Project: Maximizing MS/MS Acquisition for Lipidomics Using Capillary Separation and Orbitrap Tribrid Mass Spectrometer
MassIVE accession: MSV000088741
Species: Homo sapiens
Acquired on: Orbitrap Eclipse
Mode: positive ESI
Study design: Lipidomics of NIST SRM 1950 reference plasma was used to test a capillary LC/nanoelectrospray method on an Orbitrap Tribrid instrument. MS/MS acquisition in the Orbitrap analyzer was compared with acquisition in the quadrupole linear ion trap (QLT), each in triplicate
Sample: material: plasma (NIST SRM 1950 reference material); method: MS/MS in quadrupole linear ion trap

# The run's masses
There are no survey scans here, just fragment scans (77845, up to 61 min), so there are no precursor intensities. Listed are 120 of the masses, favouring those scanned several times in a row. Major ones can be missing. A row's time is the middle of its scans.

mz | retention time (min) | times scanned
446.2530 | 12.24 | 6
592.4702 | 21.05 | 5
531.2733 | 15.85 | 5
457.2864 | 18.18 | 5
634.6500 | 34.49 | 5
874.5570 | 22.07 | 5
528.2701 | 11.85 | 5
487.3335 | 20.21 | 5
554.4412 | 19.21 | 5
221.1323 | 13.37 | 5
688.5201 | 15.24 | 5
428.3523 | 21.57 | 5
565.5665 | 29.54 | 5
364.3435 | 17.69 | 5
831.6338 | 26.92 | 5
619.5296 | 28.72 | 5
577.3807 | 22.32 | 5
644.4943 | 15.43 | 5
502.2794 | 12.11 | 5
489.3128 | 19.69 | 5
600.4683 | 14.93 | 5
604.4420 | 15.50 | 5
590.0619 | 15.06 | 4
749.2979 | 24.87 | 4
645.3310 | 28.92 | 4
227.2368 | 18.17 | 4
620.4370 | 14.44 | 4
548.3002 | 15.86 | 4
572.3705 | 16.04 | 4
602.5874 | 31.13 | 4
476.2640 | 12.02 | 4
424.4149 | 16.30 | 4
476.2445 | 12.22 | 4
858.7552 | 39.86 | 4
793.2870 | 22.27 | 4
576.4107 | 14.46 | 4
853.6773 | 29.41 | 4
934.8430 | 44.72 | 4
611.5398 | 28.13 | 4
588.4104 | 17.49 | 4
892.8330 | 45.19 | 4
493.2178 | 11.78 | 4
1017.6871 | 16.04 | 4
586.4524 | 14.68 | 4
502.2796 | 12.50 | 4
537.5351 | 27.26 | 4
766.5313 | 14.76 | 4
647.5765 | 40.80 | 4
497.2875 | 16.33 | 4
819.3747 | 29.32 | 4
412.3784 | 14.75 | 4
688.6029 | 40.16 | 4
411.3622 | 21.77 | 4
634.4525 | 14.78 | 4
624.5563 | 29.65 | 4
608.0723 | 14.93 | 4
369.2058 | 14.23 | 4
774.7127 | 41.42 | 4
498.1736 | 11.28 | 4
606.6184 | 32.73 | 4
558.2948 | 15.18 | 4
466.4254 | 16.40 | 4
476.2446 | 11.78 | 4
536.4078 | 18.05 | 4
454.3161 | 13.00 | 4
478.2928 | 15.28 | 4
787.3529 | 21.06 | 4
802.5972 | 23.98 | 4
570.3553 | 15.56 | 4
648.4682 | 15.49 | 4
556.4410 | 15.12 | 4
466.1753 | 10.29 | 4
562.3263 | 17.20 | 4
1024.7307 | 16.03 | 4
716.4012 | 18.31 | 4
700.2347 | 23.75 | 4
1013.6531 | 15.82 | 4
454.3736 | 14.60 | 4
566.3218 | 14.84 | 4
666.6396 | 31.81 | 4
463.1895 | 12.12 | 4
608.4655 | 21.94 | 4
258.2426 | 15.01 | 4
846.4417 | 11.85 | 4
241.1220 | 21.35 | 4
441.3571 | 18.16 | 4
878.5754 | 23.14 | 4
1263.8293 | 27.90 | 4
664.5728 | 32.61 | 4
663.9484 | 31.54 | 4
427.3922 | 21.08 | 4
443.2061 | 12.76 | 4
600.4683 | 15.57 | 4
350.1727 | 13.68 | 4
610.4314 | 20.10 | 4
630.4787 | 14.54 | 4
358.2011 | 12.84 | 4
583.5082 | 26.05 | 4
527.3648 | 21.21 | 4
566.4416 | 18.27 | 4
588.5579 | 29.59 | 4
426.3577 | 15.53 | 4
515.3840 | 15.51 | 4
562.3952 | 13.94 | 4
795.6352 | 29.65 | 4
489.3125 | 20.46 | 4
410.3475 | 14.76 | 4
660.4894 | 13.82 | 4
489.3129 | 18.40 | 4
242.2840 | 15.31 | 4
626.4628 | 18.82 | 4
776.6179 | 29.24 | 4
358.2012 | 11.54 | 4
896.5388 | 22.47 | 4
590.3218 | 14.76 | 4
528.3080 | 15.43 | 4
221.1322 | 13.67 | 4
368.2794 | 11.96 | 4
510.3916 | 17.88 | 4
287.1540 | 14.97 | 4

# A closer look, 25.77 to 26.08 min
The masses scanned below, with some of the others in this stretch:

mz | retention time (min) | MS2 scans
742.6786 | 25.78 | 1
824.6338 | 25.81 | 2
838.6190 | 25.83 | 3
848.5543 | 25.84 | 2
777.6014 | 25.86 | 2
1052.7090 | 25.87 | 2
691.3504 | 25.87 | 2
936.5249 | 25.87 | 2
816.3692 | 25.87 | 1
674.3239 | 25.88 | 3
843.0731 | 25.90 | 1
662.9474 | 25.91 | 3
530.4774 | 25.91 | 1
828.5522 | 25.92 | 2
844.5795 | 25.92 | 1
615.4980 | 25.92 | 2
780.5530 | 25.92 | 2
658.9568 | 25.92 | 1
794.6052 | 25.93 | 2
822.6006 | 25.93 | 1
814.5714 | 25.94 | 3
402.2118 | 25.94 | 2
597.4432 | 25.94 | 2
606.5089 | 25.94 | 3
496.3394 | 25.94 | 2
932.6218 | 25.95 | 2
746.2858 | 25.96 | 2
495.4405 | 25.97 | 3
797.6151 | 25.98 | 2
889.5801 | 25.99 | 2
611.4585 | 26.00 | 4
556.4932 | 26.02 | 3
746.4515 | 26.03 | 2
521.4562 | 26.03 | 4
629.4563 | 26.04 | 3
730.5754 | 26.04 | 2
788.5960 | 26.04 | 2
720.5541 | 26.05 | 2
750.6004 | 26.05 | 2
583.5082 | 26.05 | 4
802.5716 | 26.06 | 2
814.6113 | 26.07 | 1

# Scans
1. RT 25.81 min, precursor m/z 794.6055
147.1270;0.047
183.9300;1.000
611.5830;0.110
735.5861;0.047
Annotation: Best ion formula, uncertain: C46H85NO7P+. Some main peaks are unassigned, so the spectrum may be mixed.

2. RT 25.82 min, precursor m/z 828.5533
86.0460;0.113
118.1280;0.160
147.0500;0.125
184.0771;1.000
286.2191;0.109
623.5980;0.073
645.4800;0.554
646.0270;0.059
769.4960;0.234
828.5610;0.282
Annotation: Best ion formula, uncertain: C48H79NO8P+.

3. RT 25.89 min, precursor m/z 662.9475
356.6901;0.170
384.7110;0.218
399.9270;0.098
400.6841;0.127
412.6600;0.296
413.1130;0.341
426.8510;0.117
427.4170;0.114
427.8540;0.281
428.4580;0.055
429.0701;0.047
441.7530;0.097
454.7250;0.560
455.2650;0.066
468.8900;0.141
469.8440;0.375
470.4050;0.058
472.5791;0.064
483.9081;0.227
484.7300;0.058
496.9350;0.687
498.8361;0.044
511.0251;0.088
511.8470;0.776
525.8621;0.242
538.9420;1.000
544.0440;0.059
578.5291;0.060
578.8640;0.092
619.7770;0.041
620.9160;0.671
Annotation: Reads as inorganic or metal-containing ion. (p = 0.65)

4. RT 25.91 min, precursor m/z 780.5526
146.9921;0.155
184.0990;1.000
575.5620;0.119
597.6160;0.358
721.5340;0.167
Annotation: [M+Na]+ of C42H80NO8P; probably CCCCCCCCC=CCCCCCCCC(=O)OCC(COP(=O)(O)OCCNC)OC(=O)CCCCCCCC=CCCCCCCCC or a near isomer. This ion alone may not settle the call. (p = 0.70)

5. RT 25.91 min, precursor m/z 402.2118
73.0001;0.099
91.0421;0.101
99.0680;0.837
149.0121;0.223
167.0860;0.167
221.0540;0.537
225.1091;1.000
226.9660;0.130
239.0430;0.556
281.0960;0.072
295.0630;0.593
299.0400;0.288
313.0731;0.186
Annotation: Reads as siloxane background ion. This scan alone may not settle the call. (p = 0.93)

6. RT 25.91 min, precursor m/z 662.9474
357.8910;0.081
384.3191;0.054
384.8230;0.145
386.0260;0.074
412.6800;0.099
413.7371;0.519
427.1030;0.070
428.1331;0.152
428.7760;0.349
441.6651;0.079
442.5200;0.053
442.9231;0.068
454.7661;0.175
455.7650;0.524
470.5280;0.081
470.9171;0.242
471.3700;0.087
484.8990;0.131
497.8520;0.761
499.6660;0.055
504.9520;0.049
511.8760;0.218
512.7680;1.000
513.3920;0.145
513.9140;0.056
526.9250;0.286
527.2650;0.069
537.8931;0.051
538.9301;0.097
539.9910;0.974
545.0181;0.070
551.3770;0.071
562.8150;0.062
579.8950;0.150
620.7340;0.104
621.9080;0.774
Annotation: Reads as inorganic or metal-containing ion. (p = 0.65)

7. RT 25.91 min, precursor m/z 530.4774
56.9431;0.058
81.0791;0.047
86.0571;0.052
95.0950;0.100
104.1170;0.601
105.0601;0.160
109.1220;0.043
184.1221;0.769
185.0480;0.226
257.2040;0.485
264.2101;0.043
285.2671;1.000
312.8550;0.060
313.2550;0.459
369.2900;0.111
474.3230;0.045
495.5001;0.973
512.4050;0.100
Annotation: Ion formula C31H64NO5+; adduct and structure open. This scan alone may not settle the call. Some main peaks are unassigned, so the spectrum may be mixed.

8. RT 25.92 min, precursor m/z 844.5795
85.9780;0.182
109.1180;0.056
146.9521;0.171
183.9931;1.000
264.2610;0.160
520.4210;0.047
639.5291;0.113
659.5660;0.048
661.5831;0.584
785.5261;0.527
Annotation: Best ion formula, uncertain: C47H84NNaO8P+. This ion alone may not settle the call.

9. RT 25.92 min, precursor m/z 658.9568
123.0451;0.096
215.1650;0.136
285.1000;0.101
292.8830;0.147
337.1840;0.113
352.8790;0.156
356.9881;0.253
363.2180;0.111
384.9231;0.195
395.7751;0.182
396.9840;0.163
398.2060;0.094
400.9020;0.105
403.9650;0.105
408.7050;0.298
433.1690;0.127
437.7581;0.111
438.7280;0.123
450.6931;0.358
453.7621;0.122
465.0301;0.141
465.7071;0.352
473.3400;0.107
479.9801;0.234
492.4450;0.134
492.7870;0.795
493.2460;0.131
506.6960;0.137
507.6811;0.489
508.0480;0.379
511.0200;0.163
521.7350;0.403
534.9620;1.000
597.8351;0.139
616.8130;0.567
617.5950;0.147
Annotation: Reads as inorganic or metal-containing ion. (p = 0.65)

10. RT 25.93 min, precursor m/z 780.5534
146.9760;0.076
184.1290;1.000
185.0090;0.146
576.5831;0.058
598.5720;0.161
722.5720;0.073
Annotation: Best ion formula, uncertain: C42H80NNaO8P+. This ion alone may not settle the call.

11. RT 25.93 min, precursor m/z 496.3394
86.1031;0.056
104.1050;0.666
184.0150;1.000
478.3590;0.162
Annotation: Ion formula C24H51NO7P+; adduct and structure open. (p = 0.95). Class: Glycerophospholipids.
Peak formulas, by exact mass:
184.0150: C7H7NO3P+

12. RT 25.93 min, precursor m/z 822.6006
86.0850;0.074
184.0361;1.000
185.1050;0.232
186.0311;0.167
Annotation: Best ion formula, uncertain: C47H85NO8P+.
Peak formulas, by exact mass:
186.0311: C7H9NO3P+
184.0361: C4H11NO5P+

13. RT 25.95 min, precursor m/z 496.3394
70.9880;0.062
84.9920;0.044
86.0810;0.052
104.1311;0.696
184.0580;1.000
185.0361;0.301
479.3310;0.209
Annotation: Best ion formula, uncertain: C24H51NO7P+.

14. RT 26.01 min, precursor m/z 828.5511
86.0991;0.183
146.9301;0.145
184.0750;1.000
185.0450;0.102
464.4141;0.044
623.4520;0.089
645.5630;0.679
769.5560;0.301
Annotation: Best ion formula, uncertain: C48H79NO8P+. This scan alone may not settle the call.

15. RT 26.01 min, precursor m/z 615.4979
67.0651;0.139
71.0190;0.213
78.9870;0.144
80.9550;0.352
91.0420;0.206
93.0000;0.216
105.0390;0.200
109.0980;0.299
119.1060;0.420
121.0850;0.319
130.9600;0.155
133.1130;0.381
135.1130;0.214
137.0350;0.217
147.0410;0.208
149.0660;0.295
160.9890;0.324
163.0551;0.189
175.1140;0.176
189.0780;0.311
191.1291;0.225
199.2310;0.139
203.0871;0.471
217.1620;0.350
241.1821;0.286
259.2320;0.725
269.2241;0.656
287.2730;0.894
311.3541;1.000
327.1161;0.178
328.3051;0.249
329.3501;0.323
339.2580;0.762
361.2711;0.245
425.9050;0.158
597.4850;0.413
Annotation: Best ion formula, uncertain: C39H67O5+. This ion alone may not settle the call.

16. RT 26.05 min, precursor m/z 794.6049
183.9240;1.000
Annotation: Best ion formula, uncertain: C46H85NO7P+. This ion alone may not settle the call. Some main peaks are unassigned, so the spectrum may be mixed.

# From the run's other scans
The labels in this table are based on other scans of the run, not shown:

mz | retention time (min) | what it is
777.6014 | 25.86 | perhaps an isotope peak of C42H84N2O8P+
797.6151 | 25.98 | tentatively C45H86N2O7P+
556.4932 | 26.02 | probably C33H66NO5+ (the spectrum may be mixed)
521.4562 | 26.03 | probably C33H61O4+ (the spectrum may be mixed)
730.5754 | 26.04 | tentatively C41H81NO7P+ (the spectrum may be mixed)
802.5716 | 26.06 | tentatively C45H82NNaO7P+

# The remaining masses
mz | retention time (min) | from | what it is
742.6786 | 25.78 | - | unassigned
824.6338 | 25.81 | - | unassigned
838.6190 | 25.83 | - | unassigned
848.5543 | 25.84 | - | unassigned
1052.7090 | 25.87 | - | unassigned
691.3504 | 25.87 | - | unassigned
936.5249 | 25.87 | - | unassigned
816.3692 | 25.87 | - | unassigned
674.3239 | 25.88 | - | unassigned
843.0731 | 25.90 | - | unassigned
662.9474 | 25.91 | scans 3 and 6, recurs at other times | probably an inorganic or metal-containing ion (perhaps background, or a peak's tail)
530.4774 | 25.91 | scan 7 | probably C31H64NO5+ (the spectrum may be mixed)
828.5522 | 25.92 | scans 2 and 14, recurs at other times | tentatively C48H79NO8P+ (perhaps background, or a peak's tail)
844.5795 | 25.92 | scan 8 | tentatively C47H84NNaO8P+
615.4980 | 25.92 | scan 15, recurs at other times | tentatively C39H67O5+ (perhaps background, or a peak's tail)
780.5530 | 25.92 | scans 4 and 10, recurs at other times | likely CCCCCCCCC=CCCCCCCCC(=O)OCC(COP(=O)(O)OCCNC)OC(=O)CCCCCCCC=CCCCCCCCC or an isomer, C42H80NO8P [M+Na]+ (perhaps background, or a peak's tail)
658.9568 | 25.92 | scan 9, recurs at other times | probably an inorganic or metal-containing ion (perhaps background, or a peak's tail)
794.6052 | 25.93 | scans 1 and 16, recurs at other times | tentatively C46H85NO7P+ (the spectrum may be mixed) (perhaps background, or a peak's tail)
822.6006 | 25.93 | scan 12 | tentatively C47H85NO8P+
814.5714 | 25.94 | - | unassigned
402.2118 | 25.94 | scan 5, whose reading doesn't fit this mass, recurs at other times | unassigned (perhaps background, or a peak's tail)
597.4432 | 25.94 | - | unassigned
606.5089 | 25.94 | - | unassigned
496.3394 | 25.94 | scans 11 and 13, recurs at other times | C24H51NO7P+ (perhaps background, or a peak's tail)
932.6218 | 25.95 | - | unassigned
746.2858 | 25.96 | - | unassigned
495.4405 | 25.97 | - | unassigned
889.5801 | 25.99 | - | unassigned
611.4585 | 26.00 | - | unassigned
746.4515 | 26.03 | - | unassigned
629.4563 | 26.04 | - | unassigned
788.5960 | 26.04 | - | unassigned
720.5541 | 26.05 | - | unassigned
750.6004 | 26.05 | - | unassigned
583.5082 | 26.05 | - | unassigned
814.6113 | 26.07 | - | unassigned